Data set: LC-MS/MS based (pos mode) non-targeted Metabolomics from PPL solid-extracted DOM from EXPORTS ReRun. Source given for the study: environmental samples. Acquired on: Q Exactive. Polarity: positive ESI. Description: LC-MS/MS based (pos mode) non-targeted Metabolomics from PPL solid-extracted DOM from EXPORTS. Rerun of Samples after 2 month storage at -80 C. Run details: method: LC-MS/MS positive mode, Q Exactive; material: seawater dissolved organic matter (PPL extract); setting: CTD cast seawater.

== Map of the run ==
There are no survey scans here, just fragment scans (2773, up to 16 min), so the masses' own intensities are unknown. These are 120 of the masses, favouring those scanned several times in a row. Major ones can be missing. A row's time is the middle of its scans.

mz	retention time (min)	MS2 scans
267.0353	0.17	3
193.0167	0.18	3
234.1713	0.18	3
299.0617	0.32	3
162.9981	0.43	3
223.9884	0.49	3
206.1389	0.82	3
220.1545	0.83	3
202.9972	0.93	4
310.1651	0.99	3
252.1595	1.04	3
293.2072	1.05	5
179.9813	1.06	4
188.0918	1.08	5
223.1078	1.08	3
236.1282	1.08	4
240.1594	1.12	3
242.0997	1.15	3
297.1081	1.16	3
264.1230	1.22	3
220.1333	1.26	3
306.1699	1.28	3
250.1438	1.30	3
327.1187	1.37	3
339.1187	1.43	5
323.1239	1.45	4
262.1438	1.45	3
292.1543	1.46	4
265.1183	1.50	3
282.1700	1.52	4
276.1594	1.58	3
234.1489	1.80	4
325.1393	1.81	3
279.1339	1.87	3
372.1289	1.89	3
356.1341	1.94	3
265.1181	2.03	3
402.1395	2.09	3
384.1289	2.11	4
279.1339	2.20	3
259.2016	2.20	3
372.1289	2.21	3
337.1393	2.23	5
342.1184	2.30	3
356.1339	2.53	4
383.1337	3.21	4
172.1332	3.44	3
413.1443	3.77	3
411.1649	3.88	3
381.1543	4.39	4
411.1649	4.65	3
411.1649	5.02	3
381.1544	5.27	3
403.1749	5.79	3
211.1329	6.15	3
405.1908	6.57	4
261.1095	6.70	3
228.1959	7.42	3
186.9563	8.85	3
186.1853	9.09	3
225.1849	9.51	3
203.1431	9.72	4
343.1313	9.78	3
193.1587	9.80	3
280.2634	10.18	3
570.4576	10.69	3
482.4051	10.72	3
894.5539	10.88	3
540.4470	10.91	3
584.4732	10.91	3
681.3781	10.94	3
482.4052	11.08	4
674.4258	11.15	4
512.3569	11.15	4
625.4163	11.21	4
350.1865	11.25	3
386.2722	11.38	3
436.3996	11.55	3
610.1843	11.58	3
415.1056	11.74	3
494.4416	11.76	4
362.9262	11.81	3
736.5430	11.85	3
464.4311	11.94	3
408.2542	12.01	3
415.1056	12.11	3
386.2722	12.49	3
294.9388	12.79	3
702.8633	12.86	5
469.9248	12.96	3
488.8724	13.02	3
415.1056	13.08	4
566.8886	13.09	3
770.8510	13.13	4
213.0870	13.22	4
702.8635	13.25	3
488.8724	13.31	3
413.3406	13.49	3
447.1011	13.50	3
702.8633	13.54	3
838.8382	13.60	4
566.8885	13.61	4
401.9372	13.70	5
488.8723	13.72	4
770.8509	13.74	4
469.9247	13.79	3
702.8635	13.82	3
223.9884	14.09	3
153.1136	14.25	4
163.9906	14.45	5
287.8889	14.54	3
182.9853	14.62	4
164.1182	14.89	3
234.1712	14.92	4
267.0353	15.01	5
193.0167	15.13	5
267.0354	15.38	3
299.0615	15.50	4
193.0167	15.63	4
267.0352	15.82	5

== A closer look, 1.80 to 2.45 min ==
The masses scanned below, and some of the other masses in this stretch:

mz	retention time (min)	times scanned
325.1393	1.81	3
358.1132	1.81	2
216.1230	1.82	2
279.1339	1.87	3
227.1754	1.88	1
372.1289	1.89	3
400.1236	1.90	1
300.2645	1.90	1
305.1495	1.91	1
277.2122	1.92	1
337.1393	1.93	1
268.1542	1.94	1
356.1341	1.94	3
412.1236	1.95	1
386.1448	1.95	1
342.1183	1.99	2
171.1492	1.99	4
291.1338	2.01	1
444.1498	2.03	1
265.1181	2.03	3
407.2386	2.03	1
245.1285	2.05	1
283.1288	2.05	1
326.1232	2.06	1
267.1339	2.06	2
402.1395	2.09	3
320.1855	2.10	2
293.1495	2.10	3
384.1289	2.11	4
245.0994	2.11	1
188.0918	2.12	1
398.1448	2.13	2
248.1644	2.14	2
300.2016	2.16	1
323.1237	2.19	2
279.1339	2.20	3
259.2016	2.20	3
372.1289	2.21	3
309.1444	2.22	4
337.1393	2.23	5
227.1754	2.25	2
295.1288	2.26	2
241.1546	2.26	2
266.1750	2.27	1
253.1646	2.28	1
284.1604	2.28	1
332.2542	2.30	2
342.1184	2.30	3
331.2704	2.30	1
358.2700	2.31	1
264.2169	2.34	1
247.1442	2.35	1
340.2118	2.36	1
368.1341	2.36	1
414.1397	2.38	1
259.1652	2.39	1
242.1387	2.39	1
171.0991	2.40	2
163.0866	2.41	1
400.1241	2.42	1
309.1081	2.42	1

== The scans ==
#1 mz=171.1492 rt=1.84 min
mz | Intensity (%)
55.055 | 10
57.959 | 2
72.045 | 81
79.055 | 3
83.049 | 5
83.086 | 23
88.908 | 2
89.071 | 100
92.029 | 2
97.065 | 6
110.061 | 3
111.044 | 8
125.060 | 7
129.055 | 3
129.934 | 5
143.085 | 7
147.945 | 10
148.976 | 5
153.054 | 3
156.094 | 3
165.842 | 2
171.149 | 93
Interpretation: Ion C9H19N2O+, likely [M+H]+ of C9H18N2O; structure open. Estimated probability 0.87.
Annotated peaks:
m/z 55.055 C4H7+
m/z 72.045 C3H6NO+ (loss of C6H13N)
m/z 83.049 C5H7O+ (loss of C4H12N2)
m/z 83.086 C6H11+ (loss of C3H8N2O)
m/z 89.071 C3H9N2O+ (loss of C6H10)
m/z 97.065 C6H9O+ (loss of C3H10N2)
m/z 171.149 C9H19N2O+ (precursor)
Chance of each structure for C9H18N2O [M+H]+:
3-Cyclohexyl-1,1-dimethylurea, CN(C)C(=O)NC1CCCCC1 (0.14)
not listed (0.86)

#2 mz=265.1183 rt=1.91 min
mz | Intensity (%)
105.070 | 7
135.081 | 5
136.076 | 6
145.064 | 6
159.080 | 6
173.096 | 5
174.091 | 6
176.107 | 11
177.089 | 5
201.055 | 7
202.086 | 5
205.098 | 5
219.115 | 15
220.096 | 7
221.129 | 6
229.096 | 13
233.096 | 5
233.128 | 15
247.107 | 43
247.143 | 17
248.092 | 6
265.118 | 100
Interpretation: The ion is C13H17N2O4+. This scan alone may not settle the call.

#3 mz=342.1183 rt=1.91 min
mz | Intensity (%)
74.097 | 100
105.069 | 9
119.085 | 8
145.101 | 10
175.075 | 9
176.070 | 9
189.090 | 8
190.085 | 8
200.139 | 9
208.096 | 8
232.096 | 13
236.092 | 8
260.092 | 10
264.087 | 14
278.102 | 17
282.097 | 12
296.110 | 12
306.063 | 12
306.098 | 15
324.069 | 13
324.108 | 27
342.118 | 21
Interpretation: Ion C15H20NO8+, likely [M+H]+ of C15H19NO8; structure open. Estimated probability 0.73.
Annotated peaks:
m/z 74.097 C4H12N+
m/z 119.085 C9H11+
m/z 175.075 C11H11O2+
m/z 176.070 C10H10NO2+
m/z 236.092 C12H14NO4+
m/z 260.092 C14H14NO4+
m/z 264.087 C13H14NO5+ (loss of C2H6O3)
m/z 282.097 C13H16NO6+ (loss of C2H4O2)
m/z 306.098 C15H16NO6+ (loss of 2 H2O)
m/z 324.108 C15H18NO7+ (loss of H2O)
m/z 342.118 C15H20NO8+ (precursor)

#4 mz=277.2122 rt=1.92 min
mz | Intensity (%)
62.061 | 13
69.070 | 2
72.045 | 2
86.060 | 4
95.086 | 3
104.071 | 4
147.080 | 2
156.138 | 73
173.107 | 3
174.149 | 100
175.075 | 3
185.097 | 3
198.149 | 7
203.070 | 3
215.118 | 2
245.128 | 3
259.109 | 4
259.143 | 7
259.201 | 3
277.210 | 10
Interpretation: Tentative composition C13H29N2O4+. Estimated probability 0.66.
Annotated peaks:
m/z 62.061 C2H8NO+
m/z 156.138 C9H18NO+
m/z 174.149 C9H20NO2+
m/z 198.149 C11H20NO2+
m/z 277.210 C13H29N2O4+ (precursor)

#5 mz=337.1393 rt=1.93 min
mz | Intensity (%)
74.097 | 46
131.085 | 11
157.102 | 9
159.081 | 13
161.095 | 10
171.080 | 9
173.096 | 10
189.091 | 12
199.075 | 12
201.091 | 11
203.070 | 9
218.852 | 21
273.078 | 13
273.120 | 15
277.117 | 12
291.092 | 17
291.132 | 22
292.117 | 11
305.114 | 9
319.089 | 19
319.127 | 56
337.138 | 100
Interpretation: Losses from the precursor: CH4O to 305.114. Fragments with one fitting formula: 159.081 C11H11O+, 131.085 C10H11+, 74.097 C4H12N+.

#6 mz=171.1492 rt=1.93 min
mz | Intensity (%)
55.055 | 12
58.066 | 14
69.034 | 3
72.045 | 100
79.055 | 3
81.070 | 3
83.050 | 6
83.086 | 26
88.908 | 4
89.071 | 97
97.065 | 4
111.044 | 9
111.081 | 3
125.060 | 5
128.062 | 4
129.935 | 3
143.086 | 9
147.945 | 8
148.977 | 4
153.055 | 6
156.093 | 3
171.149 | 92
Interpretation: Ion C9H19N2O+, likely [M+H]+ of C9H18N2O; structure open. Estimated probability 0.95.
Annotated peaks:
m/z 55.055 C4H7+
m/z 58.066 C3H8N+
m/z 72.045 C3H6NO+ (loss of C6H13N)
m/z 83.050 C5H7O+ (loss of C4H12N2)
m/z 83.086 C6H11+ (loss of C3H8N2O)
m/z 89.071 C3H9N2O+ (loss of C6H10)
m/z 171.149 C9H19N2O+ (precursor)
Chance of each structure for C9H18N2O [M+H]+:
3-Cyclohexyl-1,1-dimethylurea, CN(C)C(=O)NC1CCCCC1 (0.44)
not listed (0.56)

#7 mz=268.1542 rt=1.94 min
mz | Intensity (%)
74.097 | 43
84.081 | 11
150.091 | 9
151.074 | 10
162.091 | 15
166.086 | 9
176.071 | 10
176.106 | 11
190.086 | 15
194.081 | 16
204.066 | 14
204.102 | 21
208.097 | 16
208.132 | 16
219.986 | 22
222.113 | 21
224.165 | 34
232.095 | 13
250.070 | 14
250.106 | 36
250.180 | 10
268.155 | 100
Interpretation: The ion is C14H22NO4+. Estimated probability 0.99.
Annotated peaks:
m/z 74.097 C4H12N+
m/z 84.081 C5H10N+
m/z 150.091 C9H12NO+
m/z 162.091 C10H12NO+
m/z 166.086 C9H12NO2+
m/z 190.086 C11H12NO2+
m/z 194.081 C10H12NO3+ (loss of C4H10O)
m/z 204.102 C12H14NO2+
m/z 208.097 C11H14NO3+ (loss of C3H8O)
m/z 222.113 C12H16NO3+ (loss of C2H6O)
m/z 224.165 C13H22NO2+ (loss of CO2)
m/z 268.155 C14H22NO4+ (precursor)

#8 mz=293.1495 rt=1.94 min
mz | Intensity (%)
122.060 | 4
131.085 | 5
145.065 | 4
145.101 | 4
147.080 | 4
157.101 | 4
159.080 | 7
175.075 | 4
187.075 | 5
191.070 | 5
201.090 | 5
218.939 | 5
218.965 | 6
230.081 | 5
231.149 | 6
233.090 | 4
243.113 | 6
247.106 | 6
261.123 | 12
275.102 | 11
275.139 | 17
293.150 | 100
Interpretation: Tentative composition C15H21N2O4+. Estimated probability 0.73.
Annotated peaks:
m/z 122.060 C7H8NO+
m/z 131.085 C10H11+
m/z 145.065 C10H9O+
m/z 145.101 C11H13+
m/z 147.080 C10H11O+
m/z 157.101 C12H13+
m/z 159.080 C11H11O+
m/z 175.075 C11H11O2+
m/z 191.070 C11H11O3+
m/z 230.081 C13H12NO3+
m/z 231.149 C14H19N2O+ (loss of CH2O3)
m/z 243.113 C14H15N2O2+
m/z 261.123 C14H17N2O3+ (loss of CH4O)
m/z 275.139 C15H19N2O3+ (loss of H2O)
m/z 293.150 C15H21N2O4+ (precursor)

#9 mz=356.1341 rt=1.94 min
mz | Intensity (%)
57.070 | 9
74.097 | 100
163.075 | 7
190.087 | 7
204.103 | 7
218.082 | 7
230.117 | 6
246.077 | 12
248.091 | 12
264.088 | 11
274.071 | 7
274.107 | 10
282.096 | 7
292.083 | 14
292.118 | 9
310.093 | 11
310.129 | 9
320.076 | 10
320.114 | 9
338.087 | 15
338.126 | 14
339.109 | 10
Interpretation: The ion is C16H22NO8+. Estimated probability 0.94.
Annotated peaks:
m/z 57.070 C4H9+
m/z 74.097 C4H12N+
m/z 190.087 C11H12NO2+
m/z 204.103 C12H14NO2+
m/z 218.082 C12H12NO3+
m/z 246.077 C13H12NO4+
m/z 274.071 C14H12NO5+
m/z 292.118 C15H18NO5+ (loss of CH2O2 + H2O)
m/z 310.093 C14H16NO7+ (loss of C2H6O)
m/z 310.129 C15H20NO6+ (loss of CH2O2)
m/z 320.114 C16H18NO6+ (loss of 2 H2O)
m/z 339.109 C16H19O8+ (loss of NH3)

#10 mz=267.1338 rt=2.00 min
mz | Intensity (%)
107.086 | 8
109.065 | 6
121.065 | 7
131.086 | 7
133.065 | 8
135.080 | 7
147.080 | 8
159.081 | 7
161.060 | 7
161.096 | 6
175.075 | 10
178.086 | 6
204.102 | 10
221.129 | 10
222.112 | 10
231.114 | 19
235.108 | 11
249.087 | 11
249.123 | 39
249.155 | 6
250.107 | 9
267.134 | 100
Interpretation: Tentative composition C13H19N2O4+. Estimated probability 0.85.
Annotated peaks:
m/z 107.086 C8H11+
m/z 109.065 C7H9O+
m/z 121.065 C8H9O+
m/z 131.086 C10H11+
m/z 133.065 C9H9O+
m/z 147.080 C10H11O+
m/z 159.081 C11H11O+
m/z 161.060 C10H9O2+
m/z 161.096 C11H13O+
m/z 175.075 C11H11O2+ (loss of C2H8N2O2)
m/z 178.086 C10H12NO2+ (loss of C3H7NO2)
m/z 204.102 C12H14NO2+ (loss of CH5NO2)
m/z 221.129 C12H17N2O2+ (loss of CH2O2)
m/z 222.112 C12H16NO3+ (loss of CH3NO)
m/z 231.114 C13H15N2O2+ (loss of 2 H2O)
m/z 235.108 C12H15N2O3+ (loss of CH4O)
m/z 249.123 C13H17N2O3+ (loss of H2O)
m/z 267.134 C13H19N2O4+ (precursor)

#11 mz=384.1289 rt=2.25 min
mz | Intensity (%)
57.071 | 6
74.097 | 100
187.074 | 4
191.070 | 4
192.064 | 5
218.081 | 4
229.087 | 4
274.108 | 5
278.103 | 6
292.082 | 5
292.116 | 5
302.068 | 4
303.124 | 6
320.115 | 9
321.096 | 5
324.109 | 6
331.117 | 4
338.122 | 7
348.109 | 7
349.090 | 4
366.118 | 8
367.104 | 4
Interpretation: Tentative composition C17H22NO9+. Estimated probability 0.86.
Annotated peaks:
m/z 57.071 C4H9+
m/z 74.097 C4H12N+
m/z 218.081 C12H12NO3+
m/z 229.087 C14H13O3+
m/z 274.108 C15H16NO4+
m/z 278.103 C14H16NO5+
m/z 292.082 C14H14NO6+ (loss of C3H8O3)
m/z 320.115 C16H18NO6+ (loss of CH2O2 + H2O)
m/z 324.109 C15H18NO7+ (loss of C2H4O2)
m/z 348.109 C17H18NO7+ (loss of 2 H2O)
m/z 366.118 C17H20NO8+ (loss of H2O)
m/z 367.104 C17H19O9+ (loss of NH3)

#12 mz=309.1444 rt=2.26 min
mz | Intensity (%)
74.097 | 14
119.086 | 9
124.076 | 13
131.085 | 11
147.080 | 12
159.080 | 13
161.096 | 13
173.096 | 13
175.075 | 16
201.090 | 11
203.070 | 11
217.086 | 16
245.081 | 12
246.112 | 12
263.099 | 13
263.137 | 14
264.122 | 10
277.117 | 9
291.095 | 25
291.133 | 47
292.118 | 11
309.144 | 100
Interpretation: The ion is C15H21N2O5+. This scan alone may not settle the call. Estimated probability 0.93.
Annotated peaks:
m/z 74.097 C4H12N+
m/z 119.086 C9H11+
m/z 124.076 C7H10NO+
m/z 131.085 C10H11+
m/z 147.080 C10H11O+
m/z 159.080 C11H11O+
m/z 161.096 C11H13O+
m/z 173.096 C12H13O+
m/z 217.086 C13H13O3+ (loss of C2H8N2O2)
m/z 245.081 C14H13O4+
m/z 309.144 C15H21N2O5+ (precursor)

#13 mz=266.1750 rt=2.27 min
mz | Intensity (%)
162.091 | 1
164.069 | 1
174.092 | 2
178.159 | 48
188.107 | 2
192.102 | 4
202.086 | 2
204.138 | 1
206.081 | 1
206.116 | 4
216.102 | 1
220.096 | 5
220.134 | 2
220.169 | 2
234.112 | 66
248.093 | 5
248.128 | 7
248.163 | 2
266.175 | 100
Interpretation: Tentative composition C15H24NO3+. Another ion of the same compound would help confirm this.

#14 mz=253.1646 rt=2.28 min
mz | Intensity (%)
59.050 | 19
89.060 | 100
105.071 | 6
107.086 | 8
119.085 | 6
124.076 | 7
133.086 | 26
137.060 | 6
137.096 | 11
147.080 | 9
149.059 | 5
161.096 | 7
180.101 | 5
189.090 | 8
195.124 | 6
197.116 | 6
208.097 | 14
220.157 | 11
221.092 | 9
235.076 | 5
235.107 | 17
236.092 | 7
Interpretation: Ion C11H25O6+, likely [M+H]+ of C11H24O6; structure open. Estimated probability 0.97. Likely class: Organooxygen compounds.
Annotated peaks:
m/z 59.050 C3H7O+
m/z 89.060 C4H9O2+
m/z 105.071 C8H9+
m/z 107.086 C8H11+
m/z 119.085 C9H11+
m/z 133.086 C6H13O3+
m/z 137.060 C8H9O2+
m/z 137.096 C9H13O+
m/z 195.124 C8H19O5+ (loss of C3H6O)
Chance of each structure for C11H24O6 [M+H]+:
CC(CO)OCCOCCOCCOCCO (in silico) (0.07)
OCCCOCCOCCOCCOCCO (in silico) (0.03)
not listed (0.90)

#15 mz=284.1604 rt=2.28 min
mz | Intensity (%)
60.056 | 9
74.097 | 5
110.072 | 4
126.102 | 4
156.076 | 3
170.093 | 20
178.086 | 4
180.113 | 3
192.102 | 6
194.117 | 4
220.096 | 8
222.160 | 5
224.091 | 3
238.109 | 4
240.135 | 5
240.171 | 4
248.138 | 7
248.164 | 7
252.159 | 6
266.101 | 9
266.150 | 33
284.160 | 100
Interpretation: Losses from the precursor: H2O to 266.150, CO2 to 240.171. Ranked ion formulas (unconfirmed): C13H22N3O4+ 0.75. If right, neutral C13H21N3O4, [M+H]+. Assuming C13H22N3O4+: peaks explained: 266.150 C13H20N3O3+, 240.171 C12H22N3O2+, 240.135 C11H18N3O3+, 238.109 C12H16NO4+, 222.160 C12H20N3O+, 220.096 C12H14NO3+, 192.102 C11H14NO2+, 180.113 C9H14N3O+, 170.093 C7H12N3O2+, 156.076 C6H10N3O2+, 126.102 C6H12N3+, 110.072 C5H8N3+, 74.097 C4H12N+.

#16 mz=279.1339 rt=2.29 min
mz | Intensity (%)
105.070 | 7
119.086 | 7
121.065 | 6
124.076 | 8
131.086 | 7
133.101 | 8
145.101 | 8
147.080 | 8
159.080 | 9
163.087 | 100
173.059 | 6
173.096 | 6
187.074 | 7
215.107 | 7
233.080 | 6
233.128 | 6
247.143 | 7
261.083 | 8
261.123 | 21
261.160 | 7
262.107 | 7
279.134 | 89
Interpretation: Tentative composition C14H19N2O4+. Estimated probability 0.76.
Annotated peaks:
m/z 105.070 C8H9+
m/z 119.086 C9H11+
m/z 121.065 C8H9O+
m/z 124.076 C7H10NO+
m/z 131.086 C10H11+
m/z 133.101 C10H13+
m/z 145.101 C11H13+
m/z 147.080 C10H11O+
m/z 159.080 C11H11O+
m/z 163.087 C9H11N2O+
m/z 173.059 C11H9O2+
m/z 233.128 C13H17N2O2+ (loss of CH2O2)
m/z 279.134 C14H19N2O4+ (precursor)

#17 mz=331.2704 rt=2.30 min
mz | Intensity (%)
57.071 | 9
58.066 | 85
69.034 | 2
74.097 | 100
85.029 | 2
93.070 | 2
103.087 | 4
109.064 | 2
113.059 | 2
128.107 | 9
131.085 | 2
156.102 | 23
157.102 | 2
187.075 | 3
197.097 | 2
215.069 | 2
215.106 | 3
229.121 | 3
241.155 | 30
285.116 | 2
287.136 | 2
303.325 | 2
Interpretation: Fragments with one fitting formula: 156.102 C8H14NO2+, 128.107 C7H14NO+, 74.097 C4H12N+.

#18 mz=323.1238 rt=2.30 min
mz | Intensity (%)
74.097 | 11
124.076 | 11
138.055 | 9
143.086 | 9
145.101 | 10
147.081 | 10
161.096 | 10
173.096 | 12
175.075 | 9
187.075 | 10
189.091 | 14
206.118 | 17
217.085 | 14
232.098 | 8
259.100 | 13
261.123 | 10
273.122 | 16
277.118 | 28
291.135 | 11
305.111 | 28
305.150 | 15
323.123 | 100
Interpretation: Tentative composition C15H19N2O6+. This scan alone may not settle the call. Estimated probability 0.82.
Annotated peaks:
m/z 74.097 C4H12N+
m/z 124.076 C7H10NO+
m/z 138.055 C7H8NO2+
m/z 143.086 C11H11+
m/z 145.101 C11H13+
m/z 147.081 C10H11O+
m/z 161.096 C11H13O+
m/z 173.096 C12H13O+
m/z 175.075 C11H11O2+
m/z 187.075 C12H11O2+
m/z 189.091 C12H13O2+
m/z 206.118 C12H16NO2+
m/z 232.098 C13H14NO3+ (loss of C2H5NO3)
m/z 261.123 C14H17N2O3+ (loss of CH2O3)
m/z 277.118 C14H17N2O4+ (loss of CH2O2)
m/z 323.123 C15H19N2O6+ (precursor)

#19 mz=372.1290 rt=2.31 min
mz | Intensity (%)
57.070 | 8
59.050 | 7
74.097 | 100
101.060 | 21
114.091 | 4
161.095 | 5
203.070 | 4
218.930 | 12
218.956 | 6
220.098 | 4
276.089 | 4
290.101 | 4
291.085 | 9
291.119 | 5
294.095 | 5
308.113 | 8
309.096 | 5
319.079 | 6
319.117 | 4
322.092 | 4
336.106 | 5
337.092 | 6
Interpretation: The ion is C16H22NO9+. This scan alone may not settle the call. Estimated probability 0.93.
Annotated peaks:
m/z 57.070 C4H9+
m/z 59.050 C3H7O+
m/z 74.097 C4H12N+
m/z 101.060 C5H9O2+
m/z 114.091 C6H12NO+
m/z 203.070 C12H11O3+
m/z 220.098 C12H14NO3+
m/z 308.113 C15H18NO6+ (loss of CH2O2 + H2O)
m/z 322.092 C15H16NO7+
m/z 337.092 C16H17O8+ (loss of H2O + NH3)

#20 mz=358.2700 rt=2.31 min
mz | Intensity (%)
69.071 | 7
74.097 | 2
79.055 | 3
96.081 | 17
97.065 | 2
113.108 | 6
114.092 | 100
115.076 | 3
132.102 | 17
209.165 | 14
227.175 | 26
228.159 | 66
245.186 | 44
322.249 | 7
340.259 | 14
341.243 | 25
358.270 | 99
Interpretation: Likely 6-[6-(6-aminohexanoylamino)hexanoylamino]hexanoic acid, NCCCCCC(=O)NCCCCCC(=O)NCCCCCC(=O)O (C18H35N3O4, [M+H]+). Estimated probability 0.71.
Annotated peaks:
m/z 69.071 C5H9+
m/z 96.081 C6H10N+
m/z 113.108 C6H13N2+
m/z 114.092 C6H12NO+ from *C(=O)CCCCCN
m/z 132.102 C6H14NO2+ from *NCCCCCC(=O)O
m/z 209.165 C12H21N2O+
m/z 227.175 C12H23N2O2+ from *C(=O)CCCCCNC(=O)CCCCCN
m/z 228.159 C12H22NO3+ from *CCCCCC(=O)NCCCCCC(=O)O
m/z 245.186 C12H25N2O3+ from *NCCCCCC(=O)NCCCCCC(=O)O
m/z 322.249 C18H32N3O2+ (loss of 2 H2O)
m/z 358.270 C18H36N3O4+ (precursor)
Chance of each structure for C18H35N3O4 [M+H]+:
6-[6-(6-aminohexanoylamino)hexanoylamino]hexanoic acid, NCCCCCC(=O)NCCCCCC(=O)NCCCCCC(=O)O (0.71)
not listed (0.29)

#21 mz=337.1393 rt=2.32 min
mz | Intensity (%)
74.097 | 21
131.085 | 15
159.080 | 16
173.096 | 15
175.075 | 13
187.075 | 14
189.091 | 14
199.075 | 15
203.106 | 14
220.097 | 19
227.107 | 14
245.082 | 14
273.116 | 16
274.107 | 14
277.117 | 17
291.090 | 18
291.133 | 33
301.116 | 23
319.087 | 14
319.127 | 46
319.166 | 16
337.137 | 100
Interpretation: Fragments with one fitting formula: 173.096 C12H13O+, 131.085 C10H11+, 74.097 C4H12N+.

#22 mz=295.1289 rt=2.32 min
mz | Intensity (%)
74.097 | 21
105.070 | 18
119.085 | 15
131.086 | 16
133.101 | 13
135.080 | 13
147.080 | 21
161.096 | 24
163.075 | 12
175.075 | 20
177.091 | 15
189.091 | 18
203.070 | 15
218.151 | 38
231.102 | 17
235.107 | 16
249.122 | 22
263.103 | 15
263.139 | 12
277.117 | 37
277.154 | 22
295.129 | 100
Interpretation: The ion is C14H19N2O5+. This scan alone may not settle the call. Estimated probability 0.95.
Annotated peaks:
m/z 74.097 C4H12N+
m/z 105.070 C8H9+
m/z 119.085 C9H11+
m/z 131.086 C10H11+
m/z 133.101 C10H13+
m/z 135.080 C9H11O+
m/z 147.080 C10H11O+
m/z 161.096 C11H13O+
m/z 163.075 C10H11O2+
m/z 175.075 C11H11O2+
m/z 177.091 C11H13O2+
m/z 189.091 C12H13O2+
m/z 263.103 C13H15N2O4+ (loss of CH4O)
m/z 295.129 C14H19N2O5+ (precursor)

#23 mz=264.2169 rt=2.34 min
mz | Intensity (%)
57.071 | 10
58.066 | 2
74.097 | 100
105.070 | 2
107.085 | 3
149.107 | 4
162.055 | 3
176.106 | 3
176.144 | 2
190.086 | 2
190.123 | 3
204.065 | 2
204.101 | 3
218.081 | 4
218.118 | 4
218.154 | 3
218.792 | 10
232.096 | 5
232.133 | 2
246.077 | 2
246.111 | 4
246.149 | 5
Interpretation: Tentative composition C13H30NO4+. Estimated probability 0.72.
Annotated peaks:
m/z 57.071 C4H9+
m/z 74.097 C4H12N+

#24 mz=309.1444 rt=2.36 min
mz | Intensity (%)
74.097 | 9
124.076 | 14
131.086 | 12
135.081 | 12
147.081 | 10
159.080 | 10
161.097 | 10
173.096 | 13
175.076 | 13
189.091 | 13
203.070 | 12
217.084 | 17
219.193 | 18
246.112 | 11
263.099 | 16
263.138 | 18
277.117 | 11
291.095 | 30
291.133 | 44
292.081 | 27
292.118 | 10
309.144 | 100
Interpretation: Tentative composition C15H21N2O5+. This scan alone may not settle the call.

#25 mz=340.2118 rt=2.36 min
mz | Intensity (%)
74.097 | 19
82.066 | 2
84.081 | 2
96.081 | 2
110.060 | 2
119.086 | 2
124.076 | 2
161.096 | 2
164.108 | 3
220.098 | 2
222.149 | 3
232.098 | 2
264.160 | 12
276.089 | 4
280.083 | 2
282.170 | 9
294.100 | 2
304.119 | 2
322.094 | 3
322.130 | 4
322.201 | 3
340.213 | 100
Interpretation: Tentative composition C18H30NO5+. Estimated probability 0.76.
Annotated peaks:
m/z 74.097 C4H12N+
m/z 82.066 C5H8N+
m/z 84.081 C5H10N+
m/z 96.081 C6H10N+
m/z 110.060 C6H8NO+
m/z 119.086 C9H11+
m/z 124.076 C7H10NO+
m/z 161.096 C11H13O+
m/z 164.108 C10H14NO+
m/z 222.149 C13H20NO2+
m/z 264.160 C15H22NO3+ (loss of C3H8O2)
m/z 282.170 C15H24NO4+ (loss of C3H6O)
m/z 340.213 C18H30NO5+ (precursor)

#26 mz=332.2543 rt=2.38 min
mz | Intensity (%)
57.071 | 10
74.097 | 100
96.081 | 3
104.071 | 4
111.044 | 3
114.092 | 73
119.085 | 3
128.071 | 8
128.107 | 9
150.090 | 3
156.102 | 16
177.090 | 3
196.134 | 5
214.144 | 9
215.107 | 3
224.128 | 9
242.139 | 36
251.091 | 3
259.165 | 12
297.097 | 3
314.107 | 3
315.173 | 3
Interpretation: Tentative composition C16H34N3O4+. Estimated probability 0.61.
Annotated peaks:
m/z 57.071 C4H9+
m/z 74.097 C4H12N+
m/z 114.092 C6H12NO+
m/z 128.071 C6H10NO2+
m/z 128.107 C7H14NO+
m/z 156.102 C8H14NO2+
m/z 214.144 C11H20NO3+
m/z 259.165 C12H23N2O4+ (loss of C4H11N)

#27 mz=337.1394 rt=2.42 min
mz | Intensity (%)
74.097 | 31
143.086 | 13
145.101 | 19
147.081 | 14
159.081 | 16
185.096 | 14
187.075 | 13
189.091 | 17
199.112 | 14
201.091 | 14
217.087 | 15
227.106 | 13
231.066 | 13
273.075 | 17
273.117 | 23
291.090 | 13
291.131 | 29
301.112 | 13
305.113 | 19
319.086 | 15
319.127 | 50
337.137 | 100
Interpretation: Losses from the precursor: CH4O to 305.113. Fragments with one fitting formula: 159.081 C11H11O+, 145.101 C11H13+, 143.086 C11H11+.

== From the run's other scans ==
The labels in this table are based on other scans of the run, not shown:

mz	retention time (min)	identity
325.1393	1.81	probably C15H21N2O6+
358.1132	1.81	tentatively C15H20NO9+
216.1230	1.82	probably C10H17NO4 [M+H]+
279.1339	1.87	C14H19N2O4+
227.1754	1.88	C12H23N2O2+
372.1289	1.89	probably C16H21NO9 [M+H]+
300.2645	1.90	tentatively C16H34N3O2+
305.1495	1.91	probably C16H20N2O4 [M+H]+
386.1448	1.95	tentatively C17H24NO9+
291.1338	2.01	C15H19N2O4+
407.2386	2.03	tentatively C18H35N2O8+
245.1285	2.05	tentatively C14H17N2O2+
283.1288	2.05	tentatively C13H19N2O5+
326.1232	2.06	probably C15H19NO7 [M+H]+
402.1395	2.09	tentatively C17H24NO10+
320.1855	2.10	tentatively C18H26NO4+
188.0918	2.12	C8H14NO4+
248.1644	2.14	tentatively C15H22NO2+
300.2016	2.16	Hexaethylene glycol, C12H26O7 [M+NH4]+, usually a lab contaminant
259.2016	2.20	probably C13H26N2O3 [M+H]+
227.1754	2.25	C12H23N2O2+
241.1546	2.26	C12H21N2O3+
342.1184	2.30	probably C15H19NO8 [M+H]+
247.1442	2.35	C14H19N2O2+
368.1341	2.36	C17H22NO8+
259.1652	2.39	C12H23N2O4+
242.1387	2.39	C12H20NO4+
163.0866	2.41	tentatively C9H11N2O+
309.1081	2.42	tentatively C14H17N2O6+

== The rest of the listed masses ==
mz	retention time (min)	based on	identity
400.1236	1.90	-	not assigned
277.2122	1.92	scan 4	tentatively C13H29N2O4+
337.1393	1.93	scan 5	not assigned
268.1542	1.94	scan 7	C14H22NO4+
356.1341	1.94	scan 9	C16H22NO8+
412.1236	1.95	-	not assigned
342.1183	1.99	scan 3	probably C15H19NO8 [M+H]+
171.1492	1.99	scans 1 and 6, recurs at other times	probably C9H18N2O [M+H]+ (perhaps background, or a peak's tail)
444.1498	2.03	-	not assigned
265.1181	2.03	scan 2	probably C13H17N2O4+
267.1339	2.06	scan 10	tentatively C13H19N2O4+
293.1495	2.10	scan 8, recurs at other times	tentatively C15H21N2O4+ (perhaps background, or a peak's tail)
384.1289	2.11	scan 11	tentatively C17H22NO9+
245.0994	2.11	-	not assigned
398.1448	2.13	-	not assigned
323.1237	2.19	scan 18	tentatively C15H19N2O6+
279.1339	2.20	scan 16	tentatively C14H19N2O4+
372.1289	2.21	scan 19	probably C16H22NO9+
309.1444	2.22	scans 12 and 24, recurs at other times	probably C15H21N2O5+ (perhaps background, or a peak's tail)
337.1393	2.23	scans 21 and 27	not assigned
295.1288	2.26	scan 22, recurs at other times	probably C14H19N2O5+ (perhaps background, or a peak's tail)
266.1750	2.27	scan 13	tentatively C15H24NO3+
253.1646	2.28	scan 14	probably C11H24O6 [M+H]+
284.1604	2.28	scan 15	not assigned
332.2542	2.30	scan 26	tentatively C16H34N3O4+
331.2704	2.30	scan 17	not assigned
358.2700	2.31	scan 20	likely 6-[6-(6-aminohexanoylamino)hexanoylamino]hexanoic acid, C18H35N3O4 [M+H]+, usually a lab contaminant
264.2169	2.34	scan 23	tentatively C13H30NO4+
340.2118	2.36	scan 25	tentatively C18H30NO5+
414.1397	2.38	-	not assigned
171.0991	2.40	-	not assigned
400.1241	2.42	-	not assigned